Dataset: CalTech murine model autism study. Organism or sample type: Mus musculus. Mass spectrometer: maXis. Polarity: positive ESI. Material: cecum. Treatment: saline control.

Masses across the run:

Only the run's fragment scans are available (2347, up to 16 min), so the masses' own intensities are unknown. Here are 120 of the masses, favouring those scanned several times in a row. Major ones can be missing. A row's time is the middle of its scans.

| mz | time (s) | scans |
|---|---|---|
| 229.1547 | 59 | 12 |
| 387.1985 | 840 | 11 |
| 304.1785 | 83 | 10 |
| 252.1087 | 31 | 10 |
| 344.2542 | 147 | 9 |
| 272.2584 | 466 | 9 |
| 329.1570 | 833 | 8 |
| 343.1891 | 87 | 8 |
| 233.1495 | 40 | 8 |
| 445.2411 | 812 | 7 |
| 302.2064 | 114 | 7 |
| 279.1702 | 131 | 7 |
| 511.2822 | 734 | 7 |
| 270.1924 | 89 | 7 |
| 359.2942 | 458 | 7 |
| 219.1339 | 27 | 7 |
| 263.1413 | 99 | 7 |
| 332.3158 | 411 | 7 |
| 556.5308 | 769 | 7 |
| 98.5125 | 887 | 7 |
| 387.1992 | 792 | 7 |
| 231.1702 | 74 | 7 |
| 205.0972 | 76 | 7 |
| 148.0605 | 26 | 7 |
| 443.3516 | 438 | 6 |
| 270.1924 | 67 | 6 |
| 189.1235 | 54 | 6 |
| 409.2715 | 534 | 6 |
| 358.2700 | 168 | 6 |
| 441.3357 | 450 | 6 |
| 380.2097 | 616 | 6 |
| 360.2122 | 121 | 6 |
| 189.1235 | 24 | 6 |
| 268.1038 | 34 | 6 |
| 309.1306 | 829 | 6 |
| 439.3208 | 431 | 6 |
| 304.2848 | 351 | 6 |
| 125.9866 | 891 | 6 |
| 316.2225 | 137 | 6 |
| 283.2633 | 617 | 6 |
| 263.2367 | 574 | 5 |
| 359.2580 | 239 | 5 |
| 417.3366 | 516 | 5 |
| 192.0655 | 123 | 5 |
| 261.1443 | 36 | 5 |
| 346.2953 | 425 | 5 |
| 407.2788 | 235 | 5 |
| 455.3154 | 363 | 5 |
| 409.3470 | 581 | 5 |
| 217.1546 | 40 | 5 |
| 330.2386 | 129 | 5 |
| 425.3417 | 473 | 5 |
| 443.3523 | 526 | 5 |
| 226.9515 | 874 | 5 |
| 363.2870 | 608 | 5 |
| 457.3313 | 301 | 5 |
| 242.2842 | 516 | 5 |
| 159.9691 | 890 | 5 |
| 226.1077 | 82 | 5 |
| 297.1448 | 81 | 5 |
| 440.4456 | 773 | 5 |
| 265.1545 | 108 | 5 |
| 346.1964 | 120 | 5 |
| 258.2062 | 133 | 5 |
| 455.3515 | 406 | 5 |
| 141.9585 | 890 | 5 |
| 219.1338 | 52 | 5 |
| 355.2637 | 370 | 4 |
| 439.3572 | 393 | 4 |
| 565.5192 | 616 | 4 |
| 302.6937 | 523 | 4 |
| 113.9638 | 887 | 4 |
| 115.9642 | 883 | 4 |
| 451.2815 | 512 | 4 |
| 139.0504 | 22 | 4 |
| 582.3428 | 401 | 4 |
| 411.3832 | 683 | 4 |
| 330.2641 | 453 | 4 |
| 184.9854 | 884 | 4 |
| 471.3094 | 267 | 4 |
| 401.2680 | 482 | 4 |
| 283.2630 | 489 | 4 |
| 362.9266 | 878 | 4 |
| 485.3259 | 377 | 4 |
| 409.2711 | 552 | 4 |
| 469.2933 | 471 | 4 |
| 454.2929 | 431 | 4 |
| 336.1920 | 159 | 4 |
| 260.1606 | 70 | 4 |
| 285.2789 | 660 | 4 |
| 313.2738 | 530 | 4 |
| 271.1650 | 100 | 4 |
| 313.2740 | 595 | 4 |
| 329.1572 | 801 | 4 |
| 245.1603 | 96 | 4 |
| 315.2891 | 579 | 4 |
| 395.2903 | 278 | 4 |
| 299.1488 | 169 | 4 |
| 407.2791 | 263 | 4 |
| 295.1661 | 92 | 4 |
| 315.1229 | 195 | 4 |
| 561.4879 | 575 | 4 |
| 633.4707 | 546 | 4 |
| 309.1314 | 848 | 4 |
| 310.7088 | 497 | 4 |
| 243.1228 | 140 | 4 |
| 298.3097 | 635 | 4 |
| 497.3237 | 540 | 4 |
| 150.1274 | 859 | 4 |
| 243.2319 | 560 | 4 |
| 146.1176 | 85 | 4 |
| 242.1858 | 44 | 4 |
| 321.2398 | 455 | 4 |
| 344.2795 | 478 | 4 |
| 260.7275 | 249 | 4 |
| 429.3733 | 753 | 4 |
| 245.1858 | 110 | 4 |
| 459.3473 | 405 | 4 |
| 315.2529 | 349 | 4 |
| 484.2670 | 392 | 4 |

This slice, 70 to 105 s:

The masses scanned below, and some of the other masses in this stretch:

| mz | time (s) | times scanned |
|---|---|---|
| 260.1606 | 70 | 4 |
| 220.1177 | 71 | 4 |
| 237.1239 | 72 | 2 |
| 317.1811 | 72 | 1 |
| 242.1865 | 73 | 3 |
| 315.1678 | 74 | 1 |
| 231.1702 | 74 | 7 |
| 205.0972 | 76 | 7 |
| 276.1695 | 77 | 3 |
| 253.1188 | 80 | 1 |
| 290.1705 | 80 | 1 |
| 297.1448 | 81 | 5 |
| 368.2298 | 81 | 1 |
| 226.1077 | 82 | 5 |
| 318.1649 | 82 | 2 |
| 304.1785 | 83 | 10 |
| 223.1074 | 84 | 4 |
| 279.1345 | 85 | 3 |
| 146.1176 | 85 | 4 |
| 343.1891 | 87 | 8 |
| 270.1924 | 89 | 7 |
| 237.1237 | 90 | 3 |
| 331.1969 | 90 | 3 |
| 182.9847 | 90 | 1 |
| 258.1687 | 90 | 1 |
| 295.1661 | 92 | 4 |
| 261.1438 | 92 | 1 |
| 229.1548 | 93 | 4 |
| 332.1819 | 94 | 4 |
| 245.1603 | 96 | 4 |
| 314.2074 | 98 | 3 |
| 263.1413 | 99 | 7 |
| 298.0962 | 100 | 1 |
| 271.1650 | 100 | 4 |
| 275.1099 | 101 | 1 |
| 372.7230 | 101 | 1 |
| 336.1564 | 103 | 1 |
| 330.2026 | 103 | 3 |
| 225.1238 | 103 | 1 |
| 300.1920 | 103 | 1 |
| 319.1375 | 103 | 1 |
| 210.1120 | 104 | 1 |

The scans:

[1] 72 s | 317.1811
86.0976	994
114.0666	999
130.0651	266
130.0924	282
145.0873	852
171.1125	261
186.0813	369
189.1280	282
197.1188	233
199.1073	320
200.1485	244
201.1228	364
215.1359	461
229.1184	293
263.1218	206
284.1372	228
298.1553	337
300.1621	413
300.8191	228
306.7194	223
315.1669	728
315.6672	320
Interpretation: Tentative composition C13H25N4O5+. The call may need more than this one scan.

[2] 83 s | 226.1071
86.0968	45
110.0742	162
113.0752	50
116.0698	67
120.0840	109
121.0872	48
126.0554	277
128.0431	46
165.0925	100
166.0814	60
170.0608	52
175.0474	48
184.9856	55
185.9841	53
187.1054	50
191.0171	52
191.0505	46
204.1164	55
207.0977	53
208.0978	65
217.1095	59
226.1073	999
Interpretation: Tentative composition C11H16NO4+.

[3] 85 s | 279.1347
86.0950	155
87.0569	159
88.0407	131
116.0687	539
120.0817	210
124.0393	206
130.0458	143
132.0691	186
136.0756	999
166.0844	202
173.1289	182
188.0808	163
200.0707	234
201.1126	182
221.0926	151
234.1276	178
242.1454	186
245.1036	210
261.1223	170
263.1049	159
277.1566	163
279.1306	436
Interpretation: Low-mass fragments fit 173.1289 C8H17N2O2+, 136.0756 C8H10NO+, 124.0393 C6H6NO2+.

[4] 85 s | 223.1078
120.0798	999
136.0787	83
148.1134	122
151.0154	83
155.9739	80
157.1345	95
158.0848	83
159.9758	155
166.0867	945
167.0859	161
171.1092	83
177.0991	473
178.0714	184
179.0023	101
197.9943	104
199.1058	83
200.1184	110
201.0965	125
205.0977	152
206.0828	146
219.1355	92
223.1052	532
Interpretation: Mass differences fit H2O to 205.0977. Low-mass fragments fit 166.0867 C9H12NO2+.

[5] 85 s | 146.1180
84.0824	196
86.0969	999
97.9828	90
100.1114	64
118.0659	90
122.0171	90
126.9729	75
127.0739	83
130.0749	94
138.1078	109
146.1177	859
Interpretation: Ion formula C7H16NO2+; adduct and structure open. Likely class: Carboxylic acids and derivatives. This scan alone may not settle the call.
Fragment ions:
  86.0969 C5H12N+ loss of C2H4O2
  100.1114 C6H14N+ loss of CH2O2
  146.1177 precursor

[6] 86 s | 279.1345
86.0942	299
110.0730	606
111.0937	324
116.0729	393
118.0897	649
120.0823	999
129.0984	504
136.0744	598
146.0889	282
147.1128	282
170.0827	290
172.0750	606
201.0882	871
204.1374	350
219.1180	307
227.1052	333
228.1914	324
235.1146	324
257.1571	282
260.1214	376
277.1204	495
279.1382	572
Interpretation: Mass differences fit C6H6 to 201.0882. Low-mass fragments fit 147.1128 C6H15N2O2+.

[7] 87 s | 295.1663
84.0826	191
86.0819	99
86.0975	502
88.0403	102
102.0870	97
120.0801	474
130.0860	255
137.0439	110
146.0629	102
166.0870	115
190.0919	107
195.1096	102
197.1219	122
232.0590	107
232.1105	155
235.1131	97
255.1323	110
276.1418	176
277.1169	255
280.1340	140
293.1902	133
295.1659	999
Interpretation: Tentative composition C15H23N2O4+. This scan alone may not settle the call.

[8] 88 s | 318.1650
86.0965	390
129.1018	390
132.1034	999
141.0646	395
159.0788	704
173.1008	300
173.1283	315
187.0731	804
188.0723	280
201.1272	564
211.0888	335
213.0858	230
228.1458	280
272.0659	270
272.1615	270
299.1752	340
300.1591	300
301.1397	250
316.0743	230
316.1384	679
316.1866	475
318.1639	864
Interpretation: Mass differences fit NH3 to 301.1397. Low-mass fragments fit 173.1283 C8H17N2O2+, 129.1018 C6H13N2O+, 86.0965 C5H12N+.

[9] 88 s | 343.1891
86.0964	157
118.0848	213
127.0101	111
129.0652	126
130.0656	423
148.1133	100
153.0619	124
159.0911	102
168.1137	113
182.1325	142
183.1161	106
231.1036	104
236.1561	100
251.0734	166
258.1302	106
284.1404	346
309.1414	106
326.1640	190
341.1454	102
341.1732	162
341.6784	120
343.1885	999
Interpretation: Formula candidates: C15H28N4O3P+ 0.16. Low-mass fragments fit 159.0911 C10H11N2+, 130.0656 C9H8N+, 86.0964 C5H12N+.

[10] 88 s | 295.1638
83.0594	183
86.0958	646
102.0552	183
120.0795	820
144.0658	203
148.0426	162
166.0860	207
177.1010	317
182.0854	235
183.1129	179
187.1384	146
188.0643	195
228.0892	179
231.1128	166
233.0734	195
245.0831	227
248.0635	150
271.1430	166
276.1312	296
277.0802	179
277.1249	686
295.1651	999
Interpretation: Tentative composition C15H23N2O4+. This scan alone may not settle the call.

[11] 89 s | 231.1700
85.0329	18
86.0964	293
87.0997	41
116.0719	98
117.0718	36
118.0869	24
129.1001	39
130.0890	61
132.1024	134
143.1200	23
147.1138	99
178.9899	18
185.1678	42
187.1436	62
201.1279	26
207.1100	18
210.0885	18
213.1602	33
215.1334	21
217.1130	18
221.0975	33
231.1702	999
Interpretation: Likely formula C11H22N2O3 ([M+H]+, ion C11H23N2O3+). Likely class: Carboxylic acids and derivatives.
Fragment ions:
  86.0964 C5H12N+
  118.0869 C5H12NO2+
  132.1024 C6H14NO2+ loss of C5H9NO
  187.1436 C9H19N2O2+ loss of C2H4O
  213.1602 C11H21N2O2+ loss of H2O
  231.1702 precursor
Possible structures for C11H22N2O3 [M+H]+ (probability):
  2-(5-aminopentanoylamino)-4-methylpentanoic acid, CC(C)CC(NC(=O)CCCCN)C(=O)O 0.10
  other 0.90

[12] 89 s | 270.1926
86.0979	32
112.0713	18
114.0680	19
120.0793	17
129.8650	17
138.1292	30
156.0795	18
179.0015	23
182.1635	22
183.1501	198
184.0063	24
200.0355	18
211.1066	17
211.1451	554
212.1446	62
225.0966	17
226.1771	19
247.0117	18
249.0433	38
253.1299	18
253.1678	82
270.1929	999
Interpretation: Ion formula C12H24N5O2+; adduct and structure open. This scan alone may not settle the call.

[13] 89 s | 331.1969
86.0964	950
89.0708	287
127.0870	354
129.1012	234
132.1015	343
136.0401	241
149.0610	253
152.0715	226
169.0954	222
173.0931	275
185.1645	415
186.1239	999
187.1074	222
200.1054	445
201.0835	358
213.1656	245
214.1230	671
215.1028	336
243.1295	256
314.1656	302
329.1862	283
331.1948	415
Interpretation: Tentative composition C14H27N4O5+.
Fragment ions:
  86.0964 C5H12N+
  89.0708 C3H9N2O+
  127.0870 C6H11N2O+
  132.1015 C6H14NO2+
  136.0401 C7H6NO2+
  152.0715 C8H10NO2+
  185.1645 C10H21N2O+
  186.1239 C8H16N3O2+
  187.1074 C8H15N2O3+
  200.1054 C11H12N4+•
  215.1028 C9H15N2O4+
  331.1948 precursor
Possible structures for C14H26N4O5 [M+H]+ (probability):
  Ala-Gln-Ile, CCC(C)C(NC(=O)C(CCC(N)=O)NC(=O)C(C)N)C(=O)O 0.10
  Gln-Ala-Leu, CC(C)CC(NC(=O)C(C)NC(=O)C(N)CCC(N)=O)C(=O)O 0.07
  Gln-Ala-Ile, CCC(C)C(NC(=O)C(C)NC(=O)C(N)CCC(N)=O)C(=O)O 0.06
  Ala-Gln-Leu, CC(C)CC(NC(=O)C(CCC(N)=O)NC(=O)C(C)N)C(=O)O 0.05
  other 0.72

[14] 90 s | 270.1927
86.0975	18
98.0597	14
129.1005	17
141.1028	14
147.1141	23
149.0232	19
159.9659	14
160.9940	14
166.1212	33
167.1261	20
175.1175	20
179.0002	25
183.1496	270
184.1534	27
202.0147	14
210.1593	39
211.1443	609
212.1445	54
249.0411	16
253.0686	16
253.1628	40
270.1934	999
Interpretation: Likely formula C12H23N5O2 ([M+H]+, ion C12H24N5O2+). This scan alone may not settle the call.
Fragment ions:
  183.1496 C10H19N2O+ loss of C2H5N3O
  210.1593 C11H20N3O+ loss of CH4N2O
  211.1443 C11H19N2O2+ loss of CH5N3
  270.1934 precursor
Possible structures for C12H23N5O2 [M+H]+ (probability):
  cyclo(L-Leu-Arg), CC(C)CC1NC(=O)C(CCCNC(=N)N)NC1=O 0.40
  CCC(C)C1NC(=O)C(CCCNC(=N)N)NC1=O (in silico) 0.07
  other 0.53

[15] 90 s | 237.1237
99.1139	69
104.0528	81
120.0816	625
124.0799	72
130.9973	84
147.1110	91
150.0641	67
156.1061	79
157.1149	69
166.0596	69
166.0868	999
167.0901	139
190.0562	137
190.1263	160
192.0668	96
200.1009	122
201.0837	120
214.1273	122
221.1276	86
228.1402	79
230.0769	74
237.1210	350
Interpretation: [M+H]+ of C12H16N2O3; a weak lead is Ala-phe, CC(N)C(=O)NC(Cc1ccccc1)C(=O)O or something close to it. Likely class: Carboxylic acids and derivatives.
Fragment ions:
  120.0816 C8H10N+
  166.0868 C9H12NO2+ loss of C3H5NO
  237.1210 precursor
Possible structures for C12H16N2O3 [M+H]+ (probability):
  Ala-phe, CC(N)C(=O)NC(Cc1ccccc1)C(=O)O 0.22
  beta-Ala-Phe, NCCC(=O)NC(Cc1ccccc1)C(=O)O 0.04
  other 0.74

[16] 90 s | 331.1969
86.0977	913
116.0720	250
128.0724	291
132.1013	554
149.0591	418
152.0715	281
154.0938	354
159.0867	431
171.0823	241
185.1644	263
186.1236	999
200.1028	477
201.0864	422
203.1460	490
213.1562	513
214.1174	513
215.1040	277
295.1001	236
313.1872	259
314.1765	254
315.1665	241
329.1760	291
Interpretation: Tentative composition C14H27N4O5+. This scan alone may not settle the call.

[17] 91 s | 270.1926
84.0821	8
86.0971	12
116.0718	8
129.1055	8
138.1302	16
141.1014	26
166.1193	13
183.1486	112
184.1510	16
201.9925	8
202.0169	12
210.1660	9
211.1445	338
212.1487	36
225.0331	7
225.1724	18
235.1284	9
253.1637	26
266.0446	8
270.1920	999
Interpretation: Likely formula C12H23N5O2 ([M+H]+, ion C12H24N5O2+). Likely class: Carboxylic acids and derivatives. This scan alone may not settle the call.
Fragment ions:
  141.1014 C7H13N2O+
  183.1486 C10H19N2O+ loss of C2H5N3O
  211.1445 C11H19N2O2+ loss of CH5N3
  270.1920 precursor
Possible structures for C12H23N5O2 [M+H]+ (probability):
  cyclo(L-Leu-Arg), CC(C)CC1NC(=O)C(CCCNC(=N)N)NC1=O 0.44
  CCC(C)C1NC(=O)C(CCCNC(=N)N)NC1=O (in silico) 0.07
  other 0.49

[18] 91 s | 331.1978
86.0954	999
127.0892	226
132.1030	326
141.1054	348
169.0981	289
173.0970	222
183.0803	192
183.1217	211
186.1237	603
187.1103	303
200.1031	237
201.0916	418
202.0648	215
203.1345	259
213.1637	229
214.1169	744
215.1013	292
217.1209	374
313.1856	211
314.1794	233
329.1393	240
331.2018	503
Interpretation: Unassigned.

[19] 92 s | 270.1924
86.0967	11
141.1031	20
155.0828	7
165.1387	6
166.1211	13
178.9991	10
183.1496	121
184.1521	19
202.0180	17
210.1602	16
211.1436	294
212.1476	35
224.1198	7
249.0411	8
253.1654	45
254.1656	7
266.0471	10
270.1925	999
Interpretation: [M+H]+ of C12H23N5O2; a weak lead is cyclo(L-Leu-Arg), CC(C)CC1NC(=O)C(CCCNC(=N)N)NC1=O or something close to it. Likely class: Carboxylic acids and derivatives.
Fragment ions:
  141.1031 C7H13N2O+
  183.1496 C10H19N2O+ loss of C2H5N3O
  210.1602 C11H20N3O+ loss of CH4N2O
  211.1436 C11H19N2O2+ loss of CH5N3
  253.1654 C12H21N4O2+ loss of NH3
  270.1925 precursor
Possible structures for C12H23N5O2 [M+H]+ (probability):
  cyclo(L-Leu-Arg), CC(C)CC1NC(=O)C(CCCNC(=N)N)NC1=O 0.36
  CCC(C)C1NC(=O)C(CCCNC(=N)N)NC1=O (in silico) 0.08
  other 0.56

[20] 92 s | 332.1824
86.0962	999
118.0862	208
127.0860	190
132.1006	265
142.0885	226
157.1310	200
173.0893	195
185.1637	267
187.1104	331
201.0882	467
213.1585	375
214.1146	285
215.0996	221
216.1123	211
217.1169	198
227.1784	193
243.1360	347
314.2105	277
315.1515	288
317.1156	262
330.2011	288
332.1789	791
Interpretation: Low-mass fragments fit 118.0862 C5H12NO2+, 86.0962 C5H12N+.

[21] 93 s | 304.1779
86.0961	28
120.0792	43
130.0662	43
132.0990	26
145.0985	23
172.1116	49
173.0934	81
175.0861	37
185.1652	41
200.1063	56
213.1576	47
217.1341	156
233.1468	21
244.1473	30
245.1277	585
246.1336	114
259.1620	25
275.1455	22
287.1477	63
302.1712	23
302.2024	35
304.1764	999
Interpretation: Tentative composition C15H22N5O2+. This scan alone may not settle the call.
Fragment ions:
  86.0961 C5H12N+
  172.1116 C12H14N+
  175.0861 C10H11N2O+
  200.1063 C13H14NO+
  217.1341 C13H17N2O+ loss of C2H5N3O
  245.1277 C14H17N2O2+ loss of CH5N3
  304.1764 precursor
Possible structures for C15H21N5O2 [M+H]+ (probability):
  N=C(N)NCCCC1NC(=O)C(Cc2ccccc2)NC1=O 0.23
  other 0.77

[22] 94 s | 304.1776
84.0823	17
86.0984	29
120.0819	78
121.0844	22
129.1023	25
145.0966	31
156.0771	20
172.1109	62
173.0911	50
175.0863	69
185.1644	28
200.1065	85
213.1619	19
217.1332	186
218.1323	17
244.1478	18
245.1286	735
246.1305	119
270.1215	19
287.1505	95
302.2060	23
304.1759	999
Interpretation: Likely N=C(N)NCCCC1NC(=O)C(Cc2ccccc2)NC1=O or a close isomer (C15H21N5O2, [M+H]+). Likely class: Carboxylic acids and derivatives.
Fragment ions:
  145.0966 C6H13N2O2+
  175.0863 C10H11N2O+
  200.1065 C13H14NO+
  217.1332 C13H17N2O+ loss of C2H5N3O
  245.1286 C14H17N2O2+ loss of CH5N3
  287.1505 C15H19N4O2+ loss of NH3
  304.1759 precursor

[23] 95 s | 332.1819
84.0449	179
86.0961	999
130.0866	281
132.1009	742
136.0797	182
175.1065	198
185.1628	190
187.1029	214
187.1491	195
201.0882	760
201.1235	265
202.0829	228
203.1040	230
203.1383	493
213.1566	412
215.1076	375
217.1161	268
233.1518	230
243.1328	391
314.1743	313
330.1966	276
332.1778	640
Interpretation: Mass differences fit C5H7NO3 to 203.1383. Low-mass fragments fit 130.0866 C6H12NO2+, 86.0961 C5H12N+, 84.0449 C4H6NO+.

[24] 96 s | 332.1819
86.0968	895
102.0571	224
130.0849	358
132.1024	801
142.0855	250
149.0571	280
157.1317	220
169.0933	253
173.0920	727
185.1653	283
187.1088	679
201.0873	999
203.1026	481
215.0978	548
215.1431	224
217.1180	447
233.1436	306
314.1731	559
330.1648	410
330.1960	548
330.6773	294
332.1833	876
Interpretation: Tentative composition C14H26N3O6+.

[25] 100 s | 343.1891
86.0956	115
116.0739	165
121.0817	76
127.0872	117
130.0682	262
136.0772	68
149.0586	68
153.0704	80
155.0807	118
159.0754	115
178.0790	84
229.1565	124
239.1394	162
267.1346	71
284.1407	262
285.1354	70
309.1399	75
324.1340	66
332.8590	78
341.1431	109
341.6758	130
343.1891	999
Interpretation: Low-mass fragments fit 153.0704 C12H9+, 127.0872 C6H11N2O+.

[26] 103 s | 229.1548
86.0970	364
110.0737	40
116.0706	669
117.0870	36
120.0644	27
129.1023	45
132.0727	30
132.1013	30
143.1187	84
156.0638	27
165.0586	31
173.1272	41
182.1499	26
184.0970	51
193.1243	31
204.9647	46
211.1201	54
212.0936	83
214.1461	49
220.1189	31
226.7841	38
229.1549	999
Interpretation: Likely formula C11H20N2O3 ([M+H]+, ion C11H21N2O3+).
Fragment ions:
  86.0970 C5H12N+
  116.0706 C5H10NO2+
  129.1023 C6H13N2O+
  132.1013 C6H14NO2+ loss of C5H7NO
  143.1187 C7H15N2O+ loss of C4H6O2
  184.0970 C9H14NO3+ loss of C2H7N
  229.1549 precursor
Possible structures for C11H20N2O3 [M+H]+ (probability):
  H-Ile-Pro-OH, CCC(C)C(N)C(=O)N1CCCC1C(=O)O 0.14
  Leucylproline, CC(C)CC(N)C(=O)N1CCCC1C(=O)O 0.10
  other 0.76

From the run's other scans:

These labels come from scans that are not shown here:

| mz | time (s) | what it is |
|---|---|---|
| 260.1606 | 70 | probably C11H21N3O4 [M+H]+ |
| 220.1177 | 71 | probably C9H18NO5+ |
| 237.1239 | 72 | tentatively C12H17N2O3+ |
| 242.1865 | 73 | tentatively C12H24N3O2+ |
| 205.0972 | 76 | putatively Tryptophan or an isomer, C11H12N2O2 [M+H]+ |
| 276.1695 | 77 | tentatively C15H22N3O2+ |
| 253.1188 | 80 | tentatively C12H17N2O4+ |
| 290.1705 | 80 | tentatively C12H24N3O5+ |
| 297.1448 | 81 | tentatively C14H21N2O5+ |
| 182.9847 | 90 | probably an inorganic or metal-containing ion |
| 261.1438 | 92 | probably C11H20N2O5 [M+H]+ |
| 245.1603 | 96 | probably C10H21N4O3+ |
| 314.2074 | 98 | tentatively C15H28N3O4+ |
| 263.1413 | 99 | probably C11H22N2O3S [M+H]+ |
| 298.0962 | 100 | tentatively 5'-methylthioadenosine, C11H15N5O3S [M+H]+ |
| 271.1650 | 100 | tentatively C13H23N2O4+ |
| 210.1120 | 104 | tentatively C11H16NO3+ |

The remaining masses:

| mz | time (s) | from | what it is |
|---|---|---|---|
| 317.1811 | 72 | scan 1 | tentatively C13H25N4O5+ |
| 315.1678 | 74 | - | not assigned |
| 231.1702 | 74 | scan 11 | probably C11H22N2O3 [M+H]+ |
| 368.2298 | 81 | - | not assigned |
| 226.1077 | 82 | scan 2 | tentatively C11H16NO4+ |
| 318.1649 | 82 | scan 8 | not assigned |
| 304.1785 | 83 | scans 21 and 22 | likely N=C(N)NCCCC1NC(=O)C(Cc2ccccc2)NC1=O or an isomer, C15H21N5O2 [M+H]+ |
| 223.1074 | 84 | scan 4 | not assigned |
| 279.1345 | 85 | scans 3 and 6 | not assigned |
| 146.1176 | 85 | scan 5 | probably C7H16NO2+ |
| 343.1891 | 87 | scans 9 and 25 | not assigned |
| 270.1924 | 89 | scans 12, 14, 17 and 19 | tentatively cyclo(L-Leu-Arg) or an isomer, C12H23N5O2 [M+H]+ |
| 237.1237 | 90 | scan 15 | tentatively Ala-phe or an isomer, C12H16N2O3 [M+H]+ |
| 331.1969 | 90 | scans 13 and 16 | tentatively C14H27N4O5+ |
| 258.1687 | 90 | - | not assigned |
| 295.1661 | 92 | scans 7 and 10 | tentatively C15H23N2O4+ |
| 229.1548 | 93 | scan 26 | probably C11H20N2O3 [M+H]+ |
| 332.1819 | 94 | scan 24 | tentatively C14H26N3O6+ |
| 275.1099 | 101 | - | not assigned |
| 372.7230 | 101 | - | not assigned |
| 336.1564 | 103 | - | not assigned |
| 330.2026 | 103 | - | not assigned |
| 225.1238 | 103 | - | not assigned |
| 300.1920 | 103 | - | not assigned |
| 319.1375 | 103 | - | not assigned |